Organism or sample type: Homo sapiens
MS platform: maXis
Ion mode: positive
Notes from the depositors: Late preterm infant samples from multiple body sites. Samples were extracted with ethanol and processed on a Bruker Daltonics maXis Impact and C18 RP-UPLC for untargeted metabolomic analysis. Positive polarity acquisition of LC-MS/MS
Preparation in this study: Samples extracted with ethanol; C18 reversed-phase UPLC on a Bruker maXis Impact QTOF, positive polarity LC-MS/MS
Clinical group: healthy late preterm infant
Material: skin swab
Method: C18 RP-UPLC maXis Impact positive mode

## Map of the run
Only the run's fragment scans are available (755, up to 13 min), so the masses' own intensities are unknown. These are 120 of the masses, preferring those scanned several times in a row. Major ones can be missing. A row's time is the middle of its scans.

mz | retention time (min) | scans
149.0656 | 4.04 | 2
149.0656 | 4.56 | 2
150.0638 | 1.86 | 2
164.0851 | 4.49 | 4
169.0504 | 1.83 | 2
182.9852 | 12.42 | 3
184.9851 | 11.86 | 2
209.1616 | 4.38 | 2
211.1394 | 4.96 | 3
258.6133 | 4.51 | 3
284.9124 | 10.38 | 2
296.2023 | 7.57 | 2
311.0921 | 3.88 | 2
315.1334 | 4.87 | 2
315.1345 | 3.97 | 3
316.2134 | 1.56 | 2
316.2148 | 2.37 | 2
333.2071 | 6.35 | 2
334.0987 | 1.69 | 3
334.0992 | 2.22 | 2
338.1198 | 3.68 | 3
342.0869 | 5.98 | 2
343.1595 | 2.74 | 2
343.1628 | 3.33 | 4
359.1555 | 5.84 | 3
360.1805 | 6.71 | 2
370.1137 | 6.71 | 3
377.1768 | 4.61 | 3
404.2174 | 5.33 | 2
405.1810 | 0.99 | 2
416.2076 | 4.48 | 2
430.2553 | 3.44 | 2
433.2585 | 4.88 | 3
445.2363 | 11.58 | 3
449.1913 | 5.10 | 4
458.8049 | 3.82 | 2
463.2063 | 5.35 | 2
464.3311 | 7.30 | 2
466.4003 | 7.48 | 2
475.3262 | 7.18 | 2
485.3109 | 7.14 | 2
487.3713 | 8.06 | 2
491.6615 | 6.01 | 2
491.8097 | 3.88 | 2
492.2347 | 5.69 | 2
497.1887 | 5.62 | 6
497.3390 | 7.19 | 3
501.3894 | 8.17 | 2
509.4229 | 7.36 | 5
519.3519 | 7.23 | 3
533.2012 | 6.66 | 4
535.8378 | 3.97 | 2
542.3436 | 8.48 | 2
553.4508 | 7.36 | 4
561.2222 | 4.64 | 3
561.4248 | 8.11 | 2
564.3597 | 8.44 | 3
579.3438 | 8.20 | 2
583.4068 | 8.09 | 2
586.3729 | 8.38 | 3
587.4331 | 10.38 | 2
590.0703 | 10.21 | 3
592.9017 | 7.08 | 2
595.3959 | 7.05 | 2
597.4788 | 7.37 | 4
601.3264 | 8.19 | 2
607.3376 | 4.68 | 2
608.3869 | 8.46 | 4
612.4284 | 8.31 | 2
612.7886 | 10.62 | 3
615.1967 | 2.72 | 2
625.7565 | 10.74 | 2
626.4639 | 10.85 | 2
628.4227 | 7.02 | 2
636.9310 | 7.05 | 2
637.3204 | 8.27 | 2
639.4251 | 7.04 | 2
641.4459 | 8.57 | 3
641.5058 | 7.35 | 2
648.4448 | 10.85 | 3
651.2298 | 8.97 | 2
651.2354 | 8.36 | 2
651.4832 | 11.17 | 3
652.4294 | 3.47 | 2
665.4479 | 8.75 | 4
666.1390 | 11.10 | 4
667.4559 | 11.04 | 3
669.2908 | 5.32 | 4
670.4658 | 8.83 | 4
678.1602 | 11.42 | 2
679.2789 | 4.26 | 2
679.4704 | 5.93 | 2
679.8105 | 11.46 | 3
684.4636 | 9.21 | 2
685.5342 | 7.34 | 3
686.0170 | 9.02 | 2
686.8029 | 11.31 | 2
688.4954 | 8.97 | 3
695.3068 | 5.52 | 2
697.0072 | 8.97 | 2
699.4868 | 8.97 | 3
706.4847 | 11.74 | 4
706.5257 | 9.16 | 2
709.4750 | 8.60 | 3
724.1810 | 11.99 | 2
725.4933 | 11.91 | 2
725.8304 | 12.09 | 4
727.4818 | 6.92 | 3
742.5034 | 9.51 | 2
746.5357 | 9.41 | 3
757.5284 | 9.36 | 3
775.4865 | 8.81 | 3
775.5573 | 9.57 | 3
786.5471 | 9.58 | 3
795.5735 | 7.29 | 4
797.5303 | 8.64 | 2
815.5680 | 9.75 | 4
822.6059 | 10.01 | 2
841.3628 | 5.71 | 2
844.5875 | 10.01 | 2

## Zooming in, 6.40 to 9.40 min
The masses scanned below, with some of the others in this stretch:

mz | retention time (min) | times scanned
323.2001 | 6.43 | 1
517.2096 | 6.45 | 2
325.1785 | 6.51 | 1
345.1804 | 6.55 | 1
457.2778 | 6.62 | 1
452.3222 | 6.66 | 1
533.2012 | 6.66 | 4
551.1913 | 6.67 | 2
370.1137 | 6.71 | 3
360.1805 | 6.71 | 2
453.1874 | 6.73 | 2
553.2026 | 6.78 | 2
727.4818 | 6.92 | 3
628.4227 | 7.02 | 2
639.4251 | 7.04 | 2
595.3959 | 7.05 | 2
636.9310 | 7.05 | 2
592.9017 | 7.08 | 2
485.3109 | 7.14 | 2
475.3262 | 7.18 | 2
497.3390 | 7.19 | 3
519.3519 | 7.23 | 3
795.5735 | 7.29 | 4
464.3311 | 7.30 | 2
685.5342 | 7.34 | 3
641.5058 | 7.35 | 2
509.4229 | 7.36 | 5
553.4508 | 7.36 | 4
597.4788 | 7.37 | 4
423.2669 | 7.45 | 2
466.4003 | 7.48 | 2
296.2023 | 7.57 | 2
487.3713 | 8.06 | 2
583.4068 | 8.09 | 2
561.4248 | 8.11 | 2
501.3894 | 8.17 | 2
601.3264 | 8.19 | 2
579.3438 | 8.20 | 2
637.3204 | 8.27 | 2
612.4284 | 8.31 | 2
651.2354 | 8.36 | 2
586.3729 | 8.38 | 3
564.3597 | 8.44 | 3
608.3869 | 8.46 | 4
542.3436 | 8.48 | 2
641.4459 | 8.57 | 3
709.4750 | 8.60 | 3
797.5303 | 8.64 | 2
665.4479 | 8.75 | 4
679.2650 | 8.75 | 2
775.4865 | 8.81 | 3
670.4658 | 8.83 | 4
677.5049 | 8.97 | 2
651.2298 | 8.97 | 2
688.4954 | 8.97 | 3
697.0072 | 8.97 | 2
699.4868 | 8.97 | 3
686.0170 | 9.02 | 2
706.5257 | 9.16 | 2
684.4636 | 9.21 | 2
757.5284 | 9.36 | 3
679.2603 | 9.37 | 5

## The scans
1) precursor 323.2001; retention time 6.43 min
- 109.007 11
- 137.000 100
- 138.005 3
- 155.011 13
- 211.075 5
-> C15H32O5P+; most likely C15H31O5P as [M+H]+. No structure assigned. Estimated probability 0.73. Class: Organic phosphonic acids and derivatives. A better scan would help confirm this.
Structure candidates for C15H31O5P [M+H]+, most likely first: butyl 3-dibutoxyphosphorylpropanoate, CCCCOC(=O)CCP(=O)(OCCCC)OCCCC (0.36); something else (0.64)
Assigned peaks: 109.007 = C2H6O3P+; 137.000 = C3H6O4P+ (C12H26O lost); 211.075 = C7H16O5P+ (C8H16 lost)

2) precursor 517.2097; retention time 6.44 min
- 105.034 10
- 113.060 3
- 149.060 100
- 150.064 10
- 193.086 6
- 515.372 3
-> Tentative composition C27H33O10+. Estimated probability 0.90. Class: Benzene and substituted derivatives.
Assigned peaks: 105.034 = C7H5O+; 149.060 = C9H9O2+; 193.086 = C11H13O3+

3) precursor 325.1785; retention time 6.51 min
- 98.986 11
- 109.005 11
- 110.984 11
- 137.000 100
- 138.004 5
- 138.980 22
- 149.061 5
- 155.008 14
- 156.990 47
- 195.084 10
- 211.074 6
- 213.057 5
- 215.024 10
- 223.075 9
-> C14H30O6P+; most likely C14H29O6P as [M+H]+. No structure assigned. Estimated probability 0.73.
Structure candidates for C14H29O6P [M+H]+, most likely first: CCCCOC(=O)COP(=O)(OCCCC)OCCCC (in silico) (0.10); something else (0.90)
Assigned peaks: 109.005 = C2H6O3P+; 110.984 = CH4O4P+; 137.000 = C3H6O4P+ (C11H24O2 lost); 138.980 = C2H4O5P+ (C12H26O lost); 149.061 = C9H9O2+; 156.990 = C2H6O6P+ (C12H24 lost); 211.074 = C7H16O5P+ (C7H14O lost); 223.075 = C8H16O5P+ (C6H14O lost)

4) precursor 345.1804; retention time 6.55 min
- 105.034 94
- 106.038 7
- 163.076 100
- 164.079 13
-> [M+Na]+ of C15H31O5P; best candidate, uncertain: butyl 3-dibutoxyphosphorylpropanoate, CCCCOC(=O)CCP(=O)(OCCCC)OCCCC. Estimated probability 0.68. Class: Organic phosphonic acids and derivatives. This ion alone may not settle the call.
Assigned peaks: 105.034 = C7H5O+; 163.076 = C10H11O2+

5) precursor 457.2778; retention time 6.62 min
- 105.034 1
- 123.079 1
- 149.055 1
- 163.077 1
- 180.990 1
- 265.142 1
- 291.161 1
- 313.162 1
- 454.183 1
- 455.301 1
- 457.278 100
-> Tentatively Bis[2-(2-butoxyethoxy)ethyl] hexandioate, CCCCOCCOCCOC(=O)CCCCC(=O)OCCOCCOCCCC or a related isomer (C22H42O8, [M+Na]+). A better scan would help confirm this. Estimated probability 0.61.
Structure candidates for C22H42O8 [M+Na]+, most likely first: Bis[2-(2-butoxyethoxy)ethyl] hexandioate, CCCCOCCOCCOC(=O)CCCCC(=O)OCCOCCOCCCC (0.24); bis[2-(2-butoxyethoxy)ethyl] 2,3-dimethylbutanedioate, CCCCOCCOCCOC(=O)C(C)C(C)C(=O)OCCOCCOCCCC (0.06); bis[2-(2-butoxyethoxy)ethyl] 3-methylpentanedioate, CCCCOCCOCCOC(=O)CC(C)CC(=O)OCCOCCOCCCC (0.05); something else (0.65)
Assigned peaks: 105.034 = C7H5O+; 123.079 = C6H12NaO+; 163.077 = C10H11O2+; 265.142 = C13H22NaO4+ (C9H20O4 lost); 313.162 = C14H26NaO6+ (C8H16O2 lost); 457.278 = precursor

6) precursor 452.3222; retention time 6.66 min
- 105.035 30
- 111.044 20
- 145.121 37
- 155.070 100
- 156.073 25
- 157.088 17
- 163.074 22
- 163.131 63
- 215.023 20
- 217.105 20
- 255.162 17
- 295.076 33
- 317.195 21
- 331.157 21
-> Comes out with scan 5, and together they fit one molecule, C22H42O8, as [M+Na]+ there and [M+NH4]+ here. [M+NH4]+ of C22H42O8; best candidate, uncertain: Bis[2-(2-butoxyethoxy)ethyl] hexandioate, CCCCOCCOCCOC(=O)CCCCC(=O)OCCOCCOCCCC. Estimated probability 0.64.
Structure candidates for C22H42O8 [M+NH4]+, most likely first: Bis[2-(2-butoxyethoxy)ethyl] hexandioate, CCCCOCCOCCOC(=O)CCCCC(=O)OCCOCCOCCCC (0.64); bis[2-[2-(2-methylpropoxy)ethoxy]ethyl] hexanedioate, CC(C)COCCOCCOC(=O)CCCCC(=O)OCCOCCOCC(C)C (0.05); something else (0.31)
Assigned peaks: 105.035 = C7H5O+; 111.044 = C6H7O2+; 145.121 = C8H17O2+; 155.070 = C8H11O3+; 163.074 = C10H11O2+; 163.131 = C8H19O3+; 217.105 = C10H17O5+

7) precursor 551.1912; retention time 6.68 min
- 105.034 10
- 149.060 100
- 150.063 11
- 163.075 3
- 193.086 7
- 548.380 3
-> C30H31O10+; most likely C30H30O10 as [M+H]+. No structure assigned. Estimated probability 0.91. Class: Benzene and substituted derivatives. A better scan would help confirm this.
Structure candidates for C30H30O10 [M+H]+, most likely first: O=C(OCCOCCOC(=O)c1ccccc1C(=O)OCCOCCOC(=O)c1ccccc1)c1ccccc1 (in silico) (0.19); something else (0.81)
Assigned peaks: 105.034 = C7H5O+; 149.060 = C9H9O2+; 193.086 = C11H13O3+

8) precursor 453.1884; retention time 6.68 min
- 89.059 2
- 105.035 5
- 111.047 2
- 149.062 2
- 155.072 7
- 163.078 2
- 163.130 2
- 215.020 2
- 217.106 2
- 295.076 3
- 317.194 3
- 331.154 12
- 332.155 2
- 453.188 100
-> Tentative composition C24H30NaO7+. Estimated probability 0.72.
Structure candidates for C24H30O7 [M+Na]+, most likely first: CC(COCCOCCOCC(C)OC(=O)c1ccccc1)OC(=O)c1ccccc1 (0.26); O=C(OCCCOCCOCCOCCCOC(=O)c1ccccc1)c1ccccc1 (in silico) (0.03); something else (0.71)
Assigned peaks: 105.035 = C7H5O+; 149.062 = C9H9O2+; 155.072 = C8H11O3+; 163.078 = C10H11O2+; 215.020 = C8H7O7+; 295.076 = C12H16NaO7+ (C12H14 lost); 317.194 = C23H25O+; 453.188 = precursor

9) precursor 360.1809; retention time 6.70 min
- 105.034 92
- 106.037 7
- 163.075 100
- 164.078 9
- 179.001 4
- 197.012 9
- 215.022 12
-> [M+NH4]+ of C20H22O5; best candidate, uncertain: Di(propylene glycol) dibenzoate, CC(COCC(C)OC(=O)c1ccccc1)OC(=O)c1ccccc1. Estimated probability 0.62. Class: Benzene and substituted derivatives.
Structure candidates for C20H22O5 [M+NH4]+, most likely first: Di(propylene glycol) dibenzoate, CC(COCC(C)OC(=O)c1ccccc1)OC(=O)c1ccccc1 (0.62); 2-(2-benzoyloxypropoxy)propyl benzoate, CC(COC(=O)c1ccccc1)OCC(C)OC(=O)c1ccccc1 (0.14); 2-(1-benzoyloxypropan-2-yloxy)propyl benzoate, CC(COC(=O)c1ccccc1)OC(C)COC(=O)c1ccccc1 (0.06); 3-(3-benzoyloxypropoxy)propyl benzoate, O=C(OCCCOCCCOC(=O)c1ccccc1)c1ccccc1 (0.04); something else (0.14)
Assigned peaks: 105.034 = C7H5O+; 163.075 = C10H11O2+ (C10H15NO3 lost)

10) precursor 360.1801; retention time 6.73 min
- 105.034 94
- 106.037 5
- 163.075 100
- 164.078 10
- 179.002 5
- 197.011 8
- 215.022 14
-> [M+NH4]+ of C20H22O5; best candidate, uncertain: Di(propylene glycol) dibenzoate, CC(COCC(C)OC(=O)c1ccccc1)OC(=O)c1ccccc1. Estimated probability 0.62. Class: Benzene and substituted derivatives.
Structure candidates for C20H22O5 [M+NH4]+, most likely first: Di(propylene glycol) dibenzoate, CC(COCC(C)OC(=O)c1ccccc1)OC(=O)c1ccccc1 (0.62); 2-(2-benzoyloxypropoxy)propyl benzoate, CC(COC(=O)c1ccccc1)OCC(C)OC(=O)c1ccccc1 (0.14); 2-(1-benzoyloxypropan-2-yloxy)propyl benzoate, CC(COC(=O)c1ccccc1)OC(C)COC(=O)c1ccccc1 (0.06); 3-(3-benzoyloxypropoxy)propyl benzoate, O=C(OCCCOCCCOC(=O)c1ccccc1)c1ccccc1 (0.04); something else (0.14)
Assigned peaks: 105.034 = C7H5O+; 163.075 = C10H11O2+ (C10H15NO3 lost)

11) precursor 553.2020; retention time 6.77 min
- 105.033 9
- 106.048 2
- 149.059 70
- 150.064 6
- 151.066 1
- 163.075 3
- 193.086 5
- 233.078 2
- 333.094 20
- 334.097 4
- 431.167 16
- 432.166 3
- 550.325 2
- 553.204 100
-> C28H34NaO10+; most likely C28H34O10 as [M+Na]+. No structure assigned. A better scan would help confirm this. Estimated probability 0.70.
Structure candidates for C28H34O10 [M+Na]+, most likely first: bis[2-(2-benzoyloxyethoxy)ethyl] hexanedioate, O=C(CCCCC(=O)OCCOCCOC(=O)c1ccccc1)OCCOCCOC(=O)c1ccccc1 (0.26); something else (0.74)

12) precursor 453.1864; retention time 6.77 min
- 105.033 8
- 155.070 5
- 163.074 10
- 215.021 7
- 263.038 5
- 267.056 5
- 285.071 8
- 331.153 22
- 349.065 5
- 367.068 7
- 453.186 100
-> Tentative composition C24H30NaO7+. Estimated probability 0.72.
Structure candidates for C24H30O7 [M+Na]+, most likely first: CC(COCCOCCOCC(C)OC(=O)c1ccccc1)OC(=O)c1ccccc1 (0.26); O=C(OCCCOCCOCCOCCCOC(=O)c1ccccc1)c1ccccc1 (in silico) (0.03); something else (0.71)
Assigned peaks: 105.033 = C7H5O+; 215.021 = C8H7O7+; 285.071 = C14H14NaO5+ (C10H16O2 lost); 453.186 = precursor

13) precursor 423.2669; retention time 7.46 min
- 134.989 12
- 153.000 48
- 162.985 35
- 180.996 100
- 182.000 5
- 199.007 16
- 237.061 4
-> Formula candidates: C23H39N2O3S+ 0.17.

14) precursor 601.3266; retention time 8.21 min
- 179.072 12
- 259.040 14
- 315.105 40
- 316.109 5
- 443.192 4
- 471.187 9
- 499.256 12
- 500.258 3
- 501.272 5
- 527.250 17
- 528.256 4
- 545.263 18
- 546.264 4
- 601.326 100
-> Formula candidates: C30H49O12+ 0.09. Precursor loses C4H8 to 545.263.

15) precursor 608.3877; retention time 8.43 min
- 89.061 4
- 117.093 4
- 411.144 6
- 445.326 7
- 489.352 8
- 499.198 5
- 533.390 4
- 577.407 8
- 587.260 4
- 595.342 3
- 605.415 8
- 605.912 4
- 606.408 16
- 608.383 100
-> Fragments with one fitting formula: 117.093 C6H13O2+, 89.061 C4H9O2+. Commonly read as 89.061 (polyethylene glycol unit), though other structures fit.

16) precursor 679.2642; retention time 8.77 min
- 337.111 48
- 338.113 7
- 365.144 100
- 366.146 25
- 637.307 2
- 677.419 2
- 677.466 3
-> Formula candidates: C33H43O15+ 0.24.

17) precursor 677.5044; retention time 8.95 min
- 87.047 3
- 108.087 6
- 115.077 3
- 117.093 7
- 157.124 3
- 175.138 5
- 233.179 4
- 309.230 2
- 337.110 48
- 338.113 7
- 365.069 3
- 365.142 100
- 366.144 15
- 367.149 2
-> Tentative composition C37H70N2NaO7+. A better scan would help confirm this.

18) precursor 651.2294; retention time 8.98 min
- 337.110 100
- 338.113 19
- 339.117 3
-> Formula candidates: C31H39O15+ 0.23.

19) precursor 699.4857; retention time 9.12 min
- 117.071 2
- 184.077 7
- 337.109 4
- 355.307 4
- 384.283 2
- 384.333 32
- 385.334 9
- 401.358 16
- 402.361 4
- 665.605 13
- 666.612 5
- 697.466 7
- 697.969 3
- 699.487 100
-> Tentative composition C38H69NO8P+. The selected precursor is its M+1 isotope peak.

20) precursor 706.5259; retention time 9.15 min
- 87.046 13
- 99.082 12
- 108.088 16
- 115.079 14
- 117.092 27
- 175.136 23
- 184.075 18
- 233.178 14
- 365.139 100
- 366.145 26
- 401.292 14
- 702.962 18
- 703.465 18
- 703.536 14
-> Fragments with one fitting formula: 87.046 C4H7O2+.

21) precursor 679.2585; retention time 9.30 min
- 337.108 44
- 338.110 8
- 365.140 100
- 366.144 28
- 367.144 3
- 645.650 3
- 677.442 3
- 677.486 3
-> Formula candidates: C31H44NaO15+ 0.10.

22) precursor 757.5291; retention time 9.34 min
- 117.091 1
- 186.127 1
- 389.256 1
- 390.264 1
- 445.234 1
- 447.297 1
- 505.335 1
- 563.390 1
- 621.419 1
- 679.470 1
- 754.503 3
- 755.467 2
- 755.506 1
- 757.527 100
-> Tentative composition C42H75N2NaO6P+. This ion alone may not settle the call.

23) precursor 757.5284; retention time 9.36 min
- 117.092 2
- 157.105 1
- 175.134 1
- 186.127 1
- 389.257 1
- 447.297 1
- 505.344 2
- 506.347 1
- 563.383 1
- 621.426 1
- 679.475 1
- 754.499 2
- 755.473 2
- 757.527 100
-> Tentative composition C42H75N2NaO6P+. This ion alone may not settle the call. Estimated probability 0.85.
Assigned peaks: 117.092 = C6H13O2+; 175.134 = C9H19O3+; 679.475 = C36H69N2NaO6P+ (C6H6 lost); 757.527 = precursor

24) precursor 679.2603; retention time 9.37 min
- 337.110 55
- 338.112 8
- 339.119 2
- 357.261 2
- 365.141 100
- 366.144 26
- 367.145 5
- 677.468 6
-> Formula candidates: C33H43O15+ 0.36.

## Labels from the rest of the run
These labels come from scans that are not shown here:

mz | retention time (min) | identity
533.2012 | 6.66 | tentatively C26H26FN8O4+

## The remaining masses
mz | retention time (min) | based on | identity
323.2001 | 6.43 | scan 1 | probably C15H31O5P [M+H]+
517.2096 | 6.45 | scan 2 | tentatively C27H33O10+
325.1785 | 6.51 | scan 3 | probably C14H29O6P [M+H]+
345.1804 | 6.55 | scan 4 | tentatively butyl 3-dibutoxyphosphorylpropanoate, C15H31O5P [M+Na]+, usually a lab contaminant
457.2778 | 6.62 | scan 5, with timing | probably [M+Na]+ of the molecule that gives 452.3222 (tentatively Bis[2-(2-butoxyethoxy)ethyl] hexandioate), usually a lab contaminant
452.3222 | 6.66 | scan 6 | tentatively Bis[2-(2-butoxyethoxy)ethyl] hexandioate, C22H42O8 [M+NH4]+, usually a lab contaminant
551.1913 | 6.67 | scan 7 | probably C30H30O10 [M+H]+
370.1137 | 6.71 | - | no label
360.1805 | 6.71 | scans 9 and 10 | tentatively Di(propylene glycol) dibenzoate, C20H22O5 [M+NH4]+, usually a lab contaminant
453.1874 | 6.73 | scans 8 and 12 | tentatively C24H30NaO7+
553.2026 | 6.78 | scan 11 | probably C28H34O10 [M+Na]+
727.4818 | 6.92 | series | probably an ethoxylated polymer, in a series with steps of C2H4O
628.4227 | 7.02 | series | probably an ethoxylated polymer, in a series with steps of C2H4O
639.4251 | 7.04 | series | probably an ethoxylated polymer, in a series with steps of C2H4O
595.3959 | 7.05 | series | probably an ethoxylated polymer, in a series with steps of C2H4O
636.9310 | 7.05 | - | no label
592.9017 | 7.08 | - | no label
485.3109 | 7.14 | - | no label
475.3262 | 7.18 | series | probably an ethoxylated polymer, in a series with steps of C2H4O
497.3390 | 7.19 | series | probably an ethoxylated polymer, in a series with steps of C2H4O
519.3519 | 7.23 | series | probably an ethoxylated polymer, in a series with steps of C2H4O
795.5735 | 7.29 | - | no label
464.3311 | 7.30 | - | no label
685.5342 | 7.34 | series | probably an ethoxylated polymer, in a series with steps of C2H4O
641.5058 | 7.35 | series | probably an ethoxylated polymer, in a series with steps of C2H4O
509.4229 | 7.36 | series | probably an ethoxylated polymer, in a series with steps of C2H4O
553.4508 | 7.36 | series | probably an ethoxylated polymer, in a series with steps of C2H4O
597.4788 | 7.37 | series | probably an ethoxylated polymer, in a series with steps of C2H4O
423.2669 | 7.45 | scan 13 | no label
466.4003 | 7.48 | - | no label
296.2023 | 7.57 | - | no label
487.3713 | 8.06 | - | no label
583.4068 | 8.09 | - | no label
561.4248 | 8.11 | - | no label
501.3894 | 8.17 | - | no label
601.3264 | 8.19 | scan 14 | no label
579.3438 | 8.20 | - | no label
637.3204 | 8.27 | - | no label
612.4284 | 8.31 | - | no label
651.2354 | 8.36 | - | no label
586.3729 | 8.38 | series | probably an ethoxylated polymer, in a series with steps of C2H4O
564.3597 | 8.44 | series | probably an ethoxylated polymer, in a series with steps of C2H4O
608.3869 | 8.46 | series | probably an ethoxylated polymer, in a series with steps of C2H4O
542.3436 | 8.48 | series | probably an ethoxylated polymer, in a series with steps of C2H4O
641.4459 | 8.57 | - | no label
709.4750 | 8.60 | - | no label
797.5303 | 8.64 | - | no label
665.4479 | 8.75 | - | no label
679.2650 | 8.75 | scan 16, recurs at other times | no label (perhaps background, or a peak's tail)
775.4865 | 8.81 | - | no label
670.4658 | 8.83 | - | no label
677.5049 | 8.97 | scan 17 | tentatively C37H70N2NaO7+
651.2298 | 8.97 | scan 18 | no label
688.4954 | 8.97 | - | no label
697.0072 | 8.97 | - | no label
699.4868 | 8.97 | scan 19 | perhaps an isotope peak of C38H69NO8P+
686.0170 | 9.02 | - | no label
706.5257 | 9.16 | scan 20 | no label
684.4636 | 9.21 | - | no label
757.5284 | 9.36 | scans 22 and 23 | tentatively C42H75N2NaO6P+
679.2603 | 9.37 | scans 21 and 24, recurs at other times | no label (perhaps background, or a peak's tail)

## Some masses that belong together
- At 6.66 min, 2 masses probably come from one molecule, tentatively Bis[2-(2-butoxyethoxy)ethyl] hexandioate (C22H42O8), usually a lab contaminant: 452.3222 [M+NH4]+ and 457.2778 [M+Na]+.